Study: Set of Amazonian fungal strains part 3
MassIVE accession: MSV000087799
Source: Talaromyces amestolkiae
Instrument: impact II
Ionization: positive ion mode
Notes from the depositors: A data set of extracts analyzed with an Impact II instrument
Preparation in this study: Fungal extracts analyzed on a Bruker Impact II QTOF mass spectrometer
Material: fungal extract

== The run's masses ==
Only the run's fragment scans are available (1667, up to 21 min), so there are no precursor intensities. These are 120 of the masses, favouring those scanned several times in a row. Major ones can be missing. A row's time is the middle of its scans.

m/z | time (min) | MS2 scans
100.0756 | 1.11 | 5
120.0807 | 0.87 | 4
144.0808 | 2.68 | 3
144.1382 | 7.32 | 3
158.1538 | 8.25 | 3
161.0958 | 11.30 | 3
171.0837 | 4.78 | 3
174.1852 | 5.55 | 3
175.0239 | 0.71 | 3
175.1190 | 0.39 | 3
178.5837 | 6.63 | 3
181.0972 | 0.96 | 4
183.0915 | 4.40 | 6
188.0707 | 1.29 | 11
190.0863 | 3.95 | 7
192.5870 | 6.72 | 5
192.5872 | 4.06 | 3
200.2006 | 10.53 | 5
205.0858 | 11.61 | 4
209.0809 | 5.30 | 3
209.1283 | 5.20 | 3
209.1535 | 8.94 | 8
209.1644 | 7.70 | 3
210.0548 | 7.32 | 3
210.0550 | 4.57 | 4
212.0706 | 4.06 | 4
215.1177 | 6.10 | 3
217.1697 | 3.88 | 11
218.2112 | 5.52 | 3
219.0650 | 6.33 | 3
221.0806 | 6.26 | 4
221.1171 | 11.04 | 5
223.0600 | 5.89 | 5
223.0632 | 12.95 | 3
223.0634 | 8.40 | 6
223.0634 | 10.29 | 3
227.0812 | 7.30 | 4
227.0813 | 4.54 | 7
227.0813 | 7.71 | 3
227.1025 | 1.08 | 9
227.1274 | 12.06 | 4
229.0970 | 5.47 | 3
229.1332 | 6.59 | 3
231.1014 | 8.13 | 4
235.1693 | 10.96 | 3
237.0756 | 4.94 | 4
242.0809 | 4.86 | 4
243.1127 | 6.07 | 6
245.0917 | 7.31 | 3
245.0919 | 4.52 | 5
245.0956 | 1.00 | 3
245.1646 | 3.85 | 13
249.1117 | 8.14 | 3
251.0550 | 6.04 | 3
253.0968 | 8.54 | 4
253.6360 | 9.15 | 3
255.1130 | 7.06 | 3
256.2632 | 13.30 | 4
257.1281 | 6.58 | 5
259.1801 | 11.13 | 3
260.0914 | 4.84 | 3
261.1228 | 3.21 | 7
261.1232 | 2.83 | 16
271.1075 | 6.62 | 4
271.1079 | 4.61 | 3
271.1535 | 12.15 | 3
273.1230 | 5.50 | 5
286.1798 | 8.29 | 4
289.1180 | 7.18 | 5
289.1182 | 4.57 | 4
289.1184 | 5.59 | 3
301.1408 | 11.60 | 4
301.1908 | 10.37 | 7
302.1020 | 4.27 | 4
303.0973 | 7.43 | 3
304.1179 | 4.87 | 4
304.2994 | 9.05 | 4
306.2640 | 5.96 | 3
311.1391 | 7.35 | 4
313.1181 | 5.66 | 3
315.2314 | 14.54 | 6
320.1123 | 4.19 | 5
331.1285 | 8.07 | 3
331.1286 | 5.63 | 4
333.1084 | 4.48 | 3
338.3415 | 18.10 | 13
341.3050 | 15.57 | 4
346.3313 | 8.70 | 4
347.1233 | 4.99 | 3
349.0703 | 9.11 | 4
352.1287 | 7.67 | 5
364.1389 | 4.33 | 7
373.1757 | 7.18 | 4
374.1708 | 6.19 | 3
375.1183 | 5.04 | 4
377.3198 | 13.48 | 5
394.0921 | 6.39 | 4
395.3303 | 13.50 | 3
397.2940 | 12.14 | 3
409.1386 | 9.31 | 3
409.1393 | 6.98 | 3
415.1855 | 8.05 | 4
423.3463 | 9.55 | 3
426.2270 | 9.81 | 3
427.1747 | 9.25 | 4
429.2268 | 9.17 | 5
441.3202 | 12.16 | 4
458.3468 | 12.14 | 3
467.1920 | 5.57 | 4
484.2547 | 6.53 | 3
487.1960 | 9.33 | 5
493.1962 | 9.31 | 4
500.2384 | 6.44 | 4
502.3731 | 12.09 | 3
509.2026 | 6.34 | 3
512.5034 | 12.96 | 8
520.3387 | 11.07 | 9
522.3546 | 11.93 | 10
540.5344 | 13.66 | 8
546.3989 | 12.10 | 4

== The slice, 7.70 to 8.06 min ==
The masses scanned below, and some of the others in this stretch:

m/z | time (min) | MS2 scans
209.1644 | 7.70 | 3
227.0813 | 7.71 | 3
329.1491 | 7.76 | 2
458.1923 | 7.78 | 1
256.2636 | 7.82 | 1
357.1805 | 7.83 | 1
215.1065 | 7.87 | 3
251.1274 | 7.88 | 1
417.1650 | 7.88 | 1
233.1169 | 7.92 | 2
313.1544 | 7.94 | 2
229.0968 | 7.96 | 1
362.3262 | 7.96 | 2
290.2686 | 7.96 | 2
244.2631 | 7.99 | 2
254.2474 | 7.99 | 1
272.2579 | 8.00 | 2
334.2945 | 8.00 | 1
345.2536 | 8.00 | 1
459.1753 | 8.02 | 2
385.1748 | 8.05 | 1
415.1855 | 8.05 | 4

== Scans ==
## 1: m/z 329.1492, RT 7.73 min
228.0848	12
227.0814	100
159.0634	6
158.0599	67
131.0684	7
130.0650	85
Likely formula C18H20N2O4 ([M+H]+, ion C18H21N2O4+).
Candidates for C18H20N2O4 [M+H]+, with the chance of each: Penipyridone C, CC(C)CC(=O)NC(=O)c1c[nH]c(C(O)c2ccccc2)cc1=O (0.06); CC(C)CC(=O)n1cc(C(N)=O)c(=O)cc1C(O)c1ccccc1 (0.06); other (0.88)
Fragment ions: 130.0650 = C9H8N+ loss of C9H13NO4; 158.0599 = C10H8NO+ loss of C8H13NO3; 227.0814 = C13H11N2O2+ loss of C5H10O2

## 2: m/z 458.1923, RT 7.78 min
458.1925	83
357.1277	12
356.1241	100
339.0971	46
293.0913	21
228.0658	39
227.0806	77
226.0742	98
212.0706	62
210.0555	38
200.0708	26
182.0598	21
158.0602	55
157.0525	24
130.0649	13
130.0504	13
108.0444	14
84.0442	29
Candidate ion formulas, none certain: C23H28N3O7+, score 0.18. Low-mass fragments fit 130.0649 C9H8N+, 130.0504 C5H8NO3+, 108.0444 C6H6NO+, 84.0442 C4H6NO+. Commonly read as 84.0442 (glutamate or glutamine fragment), though other structures fit.

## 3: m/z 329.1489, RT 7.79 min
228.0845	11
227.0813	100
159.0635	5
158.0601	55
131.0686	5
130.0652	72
Likely formula C18H20N2O4 ([M+H]+, ion C18H21N2O4+).
Candidates for C18H20N2O4 [M+H]+, with the chance of each: Penipyridone C, CC(C)CC(=O)NC(=O)c1c[nH]c(C(O)c2ccccc2)cc1=O (0.06); CC(C)CC(=O)n1cc(C(N)=O)c(=O)cc1C(O)c1ccccc1 (0.06); other (0.88)
Fragment ions: 130.0652 = C9H8N+ loss of C9H13NO4; 158.0601 = C10H8NO+ loss of C8H13NO3; 227.0813 = C13H11N2O2+ loss of C5H10O2

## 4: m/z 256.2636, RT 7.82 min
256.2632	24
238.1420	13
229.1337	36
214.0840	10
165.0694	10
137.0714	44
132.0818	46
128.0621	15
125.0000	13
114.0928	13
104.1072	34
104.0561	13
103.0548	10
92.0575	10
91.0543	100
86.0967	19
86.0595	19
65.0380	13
Low-mass fragments fit 104.1072 C5H14NO+, 86.0967 C5H12N+, 86.0595 C4H8NO+. Commonly read as 104.1072 (choline), though other structures fit.

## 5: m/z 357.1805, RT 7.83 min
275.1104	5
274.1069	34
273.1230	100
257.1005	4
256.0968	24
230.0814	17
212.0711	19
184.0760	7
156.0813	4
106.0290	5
Likely formula C20H24N2O4 ([M+H]+, ion C20H25N2O4+).
Candidates for C20H24N2O4 [M+H]+, with the chance of each: CC(C)CC(=O)NC(=O)c1cn(CCO)c(Cc2ccccc2)cc1=O (in silico) (0.13); other (0.87)
Fragment ions: 106.0290 = C6H4NO+; 156.0813 = C11H10N+; 184.0760 = C12H10NO+ loss of C8H15NO3; 212.0711 = C13H10NO2+ loss of C7H15NO2; 230.0814 = C13H12NO3+ loss of C7H13NO; 256.0968 = C15H14NO3+ loss of C5H11NO; 273.1230 = C15H17N2O3+ loss of C5H8O; 274.1069 = C15H16NO4+ loss of C5H9N

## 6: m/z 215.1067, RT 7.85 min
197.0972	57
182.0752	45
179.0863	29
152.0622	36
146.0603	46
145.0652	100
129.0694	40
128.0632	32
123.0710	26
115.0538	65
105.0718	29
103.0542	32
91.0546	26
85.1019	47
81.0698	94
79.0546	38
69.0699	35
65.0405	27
Precursor ion composition C14H15O2+; no structure assigned.
Fragment ions: 69.0699 = C5H9+ loss of C9H6O2; 79.0546 = C6H7+ loss of C8H8O2; 81.0698 = C6H9+ loss of C8H6O2; 91.0546 = C7H7+ loss of C7H8O2; 103.0542 = C8H7+ loss of C6H8O2; 115.0538 = C9H7+ loss of C5H8O2; 129.0694 = C10H9+ loss of C4H6O2; 145.0652 = C10H9O+ loss of C4H6O; 152.0622 = C12H8+•; 179.0863 = C14H11+ loss of 2 H2O

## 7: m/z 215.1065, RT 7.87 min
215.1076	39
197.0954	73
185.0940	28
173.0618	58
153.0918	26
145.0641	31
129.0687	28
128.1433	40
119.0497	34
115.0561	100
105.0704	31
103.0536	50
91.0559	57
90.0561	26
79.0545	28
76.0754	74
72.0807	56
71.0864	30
Neutral losses: H2O to 197.0954. Low-mass fragments fit 153.0918 C9H13O2+, 105.0704 C8H9+, 103.0536 C8H7+, 79.0545 C6H7+, 76.0754 C3H10NO+, 72.0807 C4H10N+.

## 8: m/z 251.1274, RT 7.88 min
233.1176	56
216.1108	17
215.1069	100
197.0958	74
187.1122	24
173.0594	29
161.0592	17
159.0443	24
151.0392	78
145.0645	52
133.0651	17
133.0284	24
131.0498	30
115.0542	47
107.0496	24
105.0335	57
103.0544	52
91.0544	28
Likely formula C14H18O4 ([M+H]+, ion C14H19O4+). Likely class: Benzopyrans.
Candidates for C14H18O4 [M+H]+, with the chance of each: 8-hydroxy-3-(4-hydroxypentyl)-3,4-dihydroisochromen-1-one, CC(O)CCCC1Cc2cccc(O)c2C(=O)O1 (0.17); other (0.83)
Fragment ions: 91.0544 = C7H7+ loss of C7H12O4; 103.0544 = C8H7+ loss of C6H12O4; 105.0335 = C7H5O+ loss of C7H14O3; 107.0496 = C7H7O+ loss of C7H12O3; 115.0542 = C9H7+ loss of C5H12O4; 131.0498 = C9H7O+ loss of C5H12O3; 133.0284 = C8H5O2+ loss of C6H14O2; 133.0651 = C9H9O+ loss of C5H10O3; 145.0645 = C10H9O+ loss of C4H10O3; 151.0392 = C8H7O3+ loss of C6H12O; 161.0592 = C10H9O2+ loss of C4H10O2; 173.0594 = C11H9O2+; 187.1122 = C13H15O+ loss of CH2O2 + H2O; 197.0958 = C14H13O+ loss of 3 H2O; 215.1069 = C14H15O2+ loss of 2 H2O; 233.1176 = C14H17O3+ loss of H2O

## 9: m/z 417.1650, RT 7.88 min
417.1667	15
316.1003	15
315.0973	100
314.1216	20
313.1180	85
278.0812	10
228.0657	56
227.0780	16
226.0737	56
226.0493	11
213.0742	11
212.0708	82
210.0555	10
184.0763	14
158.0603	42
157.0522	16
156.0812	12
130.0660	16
Low-mass fragments fit 156.0812 C11H10N+.

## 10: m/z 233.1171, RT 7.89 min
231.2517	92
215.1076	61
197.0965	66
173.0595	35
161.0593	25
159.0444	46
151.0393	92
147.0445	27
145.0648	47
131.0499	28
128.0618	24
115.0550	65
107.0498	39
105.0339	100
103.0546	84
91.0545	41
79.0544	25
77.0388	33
Comes out with scan 8, and the two masses fit one molecule, C14H18O4, as [M+H]+ there and [M+H-H2O]+ here. The ion is then C14H17O3+.
Fragment ions: 77.0388 = C6H5+ loss of C8H12O3; 79.0544 = C6H7+ loss of C8H10O3; 91.0545 = C7H7+ loss of C7H10O3; 103.0546 = C8H7+ loss of C6H10O3; 105.0339 = C7H5O+ loss of C7H12O2; 107.0498 = C7H7O+ loss of C7H10O2; 115.0550 = C9H7+ loss of C5H10O3; 128.0618 = C10H8+•; 131.0499 = C9H7O+ loss of C5H10O2; 145.0648 = C10H9O+ loss of C4H8O2; 147.0445 = C9H7O2+ loss of C5H10O; 151.0393 = C8H7O3+ loss of C6H10; 159.0444 = C10H7O2+ loss of C4H10O; 161.0593 = C10H9O2+ loss of C4H8O; 173.0595 = C11H9O2+ loss of C3H8O; 197.0965 = C14H13O+ loss of 2 H2O; 215.1076 = C14H15O2+ loss of H2O

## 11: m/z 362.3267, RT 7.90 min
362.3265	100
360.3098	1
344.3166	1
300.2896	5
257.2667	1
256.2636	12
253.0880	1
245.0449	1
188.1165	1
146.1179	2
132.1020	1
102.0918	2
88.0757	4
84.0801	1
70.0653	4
[M+H]+ of C20H43NO4; a weak lead is CCCCCCCCCCCCN(CCOCCO)CCOCCO or something close to it. Likely class: Organonitrogen compounds.
Fragment ions: 70.0653 = C4H8N+; 84.0801 = C5H10N+; 88.0757 = C4H10NO+; 102.0918 = C5H12NO+; 132.1020 = C6H14NO2+; 146.1179 = C7H16NO2+; 256.2636 = C16H34NO+ loss of C4H10O3; 300.2896 = C18H38NO2+ loss of C2H6O2; 344.3166 = C20H42NO3+ loss of H2O; 362.3265 = precursor

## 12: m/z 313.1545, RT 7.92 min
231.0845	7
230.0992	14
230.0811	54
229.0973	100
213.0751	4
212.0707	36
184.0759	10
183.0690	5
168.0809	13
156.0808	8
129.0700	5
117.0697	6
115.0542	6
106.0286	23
Likely formula C18H20N2O3 ([M+H]+, ion C18H21N2O3+). Likely class: Pyridines and derivatives.
Candidates for C18H20N2O3 [M+H]+, with the chance of each: CC(C)CC(=O)NC(=O)c1c[nH]c(Cc2ccccc2)cc1=O (in silico) (0.15); other (0.85)
Fragment ions: 106.0286 = C6H4NO+; 115.0542 = C9H7+ loss of C9H14N2O3; 117.0697 = C9H9+ loss of C9H12N2O3; 129.0700 = C10H9+ loss of C8H12N2O3; 156.0808 = C11H10N+ loss of C7H11NO3; 168.0809 = C12H10N+ loss of C6H11NO3; 184.0759 = C12H10NO+ loss of C6H11NO2; 212.0707 = C13H10NO2+ loss of C5H11NO; 229.0973 = C13H13N2O2+ loss of C5H8O; 230.0811 = C13H12NO3+ loss of C5H9N

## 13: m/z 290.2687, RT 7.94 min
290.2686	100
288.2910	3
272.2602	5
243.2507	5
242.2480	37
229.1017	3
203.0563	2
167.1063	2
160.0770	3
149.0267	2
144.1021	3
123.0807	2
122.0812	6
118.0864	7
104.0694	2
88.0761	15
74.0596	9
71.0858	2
Tentative composition C16H36NO3+.
Fragment ions: 71.0858 = C5H11+; 74.0596 = C3H8NO+; 88.0761 = C4H10NO+; 118.0864 = C5H12NO2+ loss of C11H24O; 122.0812 = C4H12NO3+ loss of C12H24; 123.0807 = C8H11O+; 144.1021 = C7H14NO2+; 242.2480 = C15H32NO+ loss of CH4O2; 290.2686 = precursor

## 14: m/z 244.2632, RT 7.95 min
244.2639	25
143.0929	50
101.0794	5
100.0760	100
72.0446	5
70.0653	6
Tentative composition C15H34NO+.

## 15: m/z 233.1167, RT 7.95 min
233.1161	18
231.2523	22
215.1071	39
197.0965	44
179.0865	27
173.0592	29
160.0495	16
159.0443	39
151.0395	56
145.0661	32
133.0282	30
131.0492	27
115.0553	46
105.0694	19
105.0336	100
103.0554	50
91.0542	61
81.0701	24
Comes out with scan 8, and together they fit one molecule, C14H18O4, as [M+H]+ there and [M+H-H2O]+ here. So this ion is probably C14H17O3+.
Fragment ions: 105.0336 = C7H5O+ loss of C7H12O2; 105.0694 = C8H9+ loss of C6H8O3; 115.0553 = C9H7+ loss of C5H10O3; 131.0492 = C9H7O+ loss of C5H10O2; 133.0282 = C8H5O2+ loss of C6H12O; 151.0395 = C8H7O3+ loss of C6H10; 159.0443 = C10H7O2+ loss of C4H10O; 173.0592 = C11H9O2+ loss of C3H8O; 179.0865 = C14H11+ loss of 3 H2O; 197.0965 = C14H13O+ loss of 2 H2O; 215.1071 = C14H15O2+ loss of H2O; 233.1161 = precursor

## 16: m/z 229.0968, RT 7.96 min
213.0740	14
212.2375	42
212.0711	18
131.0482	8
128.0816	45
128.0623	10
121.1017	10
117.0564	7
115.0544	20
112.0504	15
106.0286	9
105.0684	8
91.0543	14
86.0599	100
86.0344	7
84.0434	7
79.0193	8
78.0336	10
Tentative composition C13H13N2O2+.
Candidates, with the chance of each: Ozagrel, O=C(O)C=Cc1ccc(Cn2ccnc2)cc1 as [M+H]+ (0.08); N#Cc1ccc(CC(=O)NCCCC(=O)O)cc1 as [M+H-H2O]+ (in silico) (0.07); other (0.85)
Fragment ions: 78.0336 = C5H4N+ loss of C8H9NO2; 86.0599 = C4H8NO+ loss of C9H5NO; 91.0543 = C7H7+ loss of C6H6N2O2; 106.0286 = C6H4NO+ loss of C7H9NO; 115.0544 = C9H7+ loss of C4H6N2O2; 212.0711 = C13H10NO2+ loss of NH3

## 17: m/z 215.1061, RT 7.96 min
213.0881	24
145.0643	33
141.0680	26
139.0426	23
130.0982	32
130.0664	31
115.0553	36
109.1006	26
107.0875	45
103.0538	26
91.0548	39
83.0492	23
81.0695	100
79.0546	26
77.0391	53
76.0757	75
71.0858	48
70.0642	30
Low-mass fragments fit 109.1006 C8H13+, 103.0538 C8H7+, 91.0548 C7H7+, 83.0492 C5H7O+, 81.0695 C6H9+, 79.0546 C6H7+, 77.0391 C6H5+, 76.0757 C3H10NO+, 71.0858 C5H11+. Commonly read as 91.0548 (benzyl or tropylium), though other structures fit.

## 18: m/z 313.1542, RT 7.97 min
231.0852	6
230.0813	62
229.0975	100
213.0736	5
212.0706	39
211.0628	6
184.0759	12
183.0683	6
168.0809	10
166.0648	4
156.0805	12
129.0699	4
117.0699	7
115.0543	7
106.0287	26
Likely formula C18H20N2O3 ([M+H]+, ion C18H21N2O3+).
Candidates for C18H20N2O3 [M+H]+, with the chance of each: CC(C)CC(=O)NC(=O)c1c[nH]c(Cc2ccccc2)cc1=O (in silico) (0.15); other (0.85)
Fragment ions: 106.0287 = C6H4NO+; 115.0543 = C9H7+ loss of C9H14N2O3; 117.0699 = C9H9+ loss of C9H12N2O3; 129.0699 = C10H9+ loss of C8H12N2O3; 156.0805 = C11H10N+ loss of C7H11NO3; 166.0648 = C12H8N+ loss of C6H13NO3; 168.0809 = C12H10N+ loss of C6H11NO3; 184.0759 = C12H10NO+ loss of C6H11NO2; 212.0706 = C13H10NO2+ loss of C5H11NO; 229.0975 = C13H13N2O2+ loss of C5H8O; 230.0813 = C13H12NO3+ loss of C5H9N

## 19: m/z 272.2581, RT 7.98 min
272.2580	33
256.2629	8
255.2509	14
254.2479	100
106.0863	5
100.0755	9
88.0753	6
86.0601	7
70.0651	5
Likely formula C16H33NO2 ([M+H]+, ion C16H34NO2+).
Candidates for C16H33NO2 [M+H]+, with the chance of each: CCCCCCCCCCCCN1CCOC(O)C1 (in silico) (0.11); other (0.89)
Fragment ions: 70.0651 = C4H8N+; 86.0601 = C4H8NO+ loss of C12H26O; 88.0753 = C4H10NO+ loss of C12H24O; 100.0755 = C5H10NO+ loss of C11H24O; 106.0863 = C4H12NO2+ loss of C12H22; 254.2479 = C16H32NO+ loss of H2O; 272.2580 = precursor

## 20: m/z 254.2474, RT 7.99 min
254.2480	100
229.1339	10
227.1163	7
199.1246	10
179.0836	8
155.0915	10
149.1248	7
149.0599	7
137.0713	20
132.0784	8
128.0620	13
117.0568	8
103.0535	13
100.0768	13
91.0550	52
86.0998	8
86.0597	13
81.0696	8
Tentative composition C16H32NO+.

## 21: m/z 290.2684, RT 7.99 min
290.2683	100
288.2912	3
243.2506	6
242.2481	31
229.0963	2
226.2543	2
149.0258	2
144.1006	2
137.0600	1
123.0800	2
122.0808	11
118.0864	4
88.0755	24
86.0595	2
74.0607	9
Tentative composition C16H36NO3+.
Fragment ions: 74.0607 = C3H8NO+; 86.0595 = C4H8NO+; 88.0755 = C4H10NO+; 118.0864 = C5H12NO2+ loss of C11H24O; 122.0808 = C4H12NO3+ loss of C12H24; 123.0800 = C8H11O+; 242.2481 = C15H32NO+ loss of CH4O2; 290.2683 = precursor

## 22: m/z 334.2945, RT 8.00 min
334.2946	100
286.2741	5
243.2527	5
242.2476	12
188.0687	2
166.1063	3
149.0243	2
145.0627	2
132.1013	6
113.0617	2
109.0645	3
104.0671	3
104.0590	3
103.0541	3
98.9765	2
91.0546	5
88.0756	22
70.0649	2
Tentative composition C18H40NO4+.
Fragment ions: 70.0649 = C4H8N+; 88.0756 = C4H10NO+; 91.0546 = C7H7+; 103.0541 = C8H7+; 109.0645 = C7H9O+; 132.1013 = C6H14NO2+; 242.2476 = C15H32NO+ loss of C3H8O3; 286.2741 = C17H36NO2+ loss of CH4O2; 334.2946 = precursor

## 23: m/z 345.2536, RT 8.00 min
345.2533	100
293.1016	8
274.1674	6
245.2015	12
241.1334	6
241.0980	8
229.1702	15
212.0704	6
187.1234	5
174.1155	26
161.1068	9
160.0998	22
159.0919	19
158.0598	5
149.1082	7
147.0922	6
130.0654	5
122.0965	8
Candidate ion formulas, none certain: C21H33N2O2+, score 0.24. Low-mass fragments fit 161.1068 C10H13N2+, 159.0919 C10H11N2+, 147.0922 C9H11N2+, 130.0654 C9H8N+, 122.0965 C8H12N+. Commonly read as 159.0919 (tryptophan immonium), 130.0654 (indole methylene), though other structures fit.

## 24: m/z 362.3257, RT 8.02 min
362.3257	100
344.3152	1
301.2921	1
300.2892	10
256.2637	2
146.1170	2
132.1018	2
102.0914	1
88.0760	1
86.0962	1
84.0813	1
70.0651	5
[M+H]+ of C20H43NO4; a weak lead is CCCCCCCCCCCCN(CCOCCO)CCOCCO or something close to it.
Fragment ions: 70.0651 = C4H8N+; 84.0813 = C5H10N+; 86.0962 = C5H12N+; 88.0760 = C4H10NO+; 102.0914 = C5H12NO+; 132.1018 = C6H14NO2+; 146.1170 = C7H16NO2+; 256.2637 = C16H34NO+ loss of C4H10O3; 300.2892 = C18H38NO2+ loss of C2H6O2; 344.3152 = C20H42NO3+ loss of H2O; 362.3257 = precursor

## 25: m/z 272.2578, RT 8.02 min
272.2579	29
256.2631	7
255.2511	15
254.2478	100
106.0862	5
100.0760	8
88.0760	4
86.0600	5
Likely formula C16H33NO2 ([M+H]+, ion C16H34NO2+).
Candidates for C16H33NO2 [M+H]+, with the chance of each: CCCCCCCCCCCCN1CCOC(O)C1 (in silico) (0.11); other (0.89)
Fragment ions: 86.0600 = C4H8NO+ loss of C12H26O; 88.0760 = C4H10NO+ loss of C12H24O; 100.0760 = C5H10NO+ loss of C11H24O; 106.0862 = C4H12NO2+ loss of C12H22; 254.2478 = C16H32NO+ loss of H2O; 272.2579 = precursor

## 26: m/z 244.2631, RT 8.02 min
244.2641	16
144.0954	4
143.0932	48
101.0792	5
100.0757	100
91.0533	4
Tentative composition C15H34NO+.

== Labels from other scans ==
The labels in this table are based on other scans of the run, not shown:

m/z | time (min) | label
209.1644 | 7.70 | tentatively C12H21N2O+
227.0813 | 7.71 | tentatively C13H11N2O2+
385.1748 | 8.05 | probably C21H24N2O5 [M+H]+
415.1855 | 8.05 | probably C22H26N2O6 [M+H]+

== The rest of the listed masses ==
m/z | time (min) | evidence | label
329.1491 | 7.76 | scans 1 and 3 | probably C18H20N2O4 [M+H]+
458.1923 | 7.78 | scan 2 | unknown
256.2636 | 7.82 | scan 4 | unknown
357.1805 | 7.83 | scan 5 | probably C20H24N2O4 [M+H]+
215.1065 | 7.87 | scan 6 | C14H15O2+
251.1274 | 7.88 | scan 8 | probably C14H18O4 [M+H]+
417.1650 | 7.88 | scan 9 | unknown
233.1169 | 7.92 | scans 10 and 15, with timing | probably [M+H-H2O]+ of the molecule that gives 251.1274 (C14H18O4)
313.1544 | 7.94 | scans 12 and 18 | probably C18H20N2O3 [M+H]+
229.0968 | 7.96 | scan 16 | tentatively C13H13N2O2+
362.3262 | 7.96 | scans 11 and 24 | tentatively CCCCCCCCCCCCN(CCOCCO)CCOCCO or an isomer, C20H43NO4 [M+H]+, usually a lab contaminant
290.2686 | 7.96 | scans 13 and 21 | tentatively C16H36NO3+
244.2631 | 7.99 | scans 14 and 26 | tentatively C15H34NO+
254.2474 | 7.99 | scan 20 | tentatively C16H32NO+
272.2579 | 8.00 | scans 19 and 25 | probably C16H33NO2 [M+H]+
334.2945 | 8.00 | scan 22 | tentatively C18H40NO4+
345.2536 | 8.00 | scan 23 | unknown
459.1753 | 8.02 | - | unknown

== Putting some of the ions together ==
- At 7.88 min, 2 masses probably come from one molecule, C14H18O4: 251.1274 [M+H]+ and 233.1169 [M+H-H2O]+.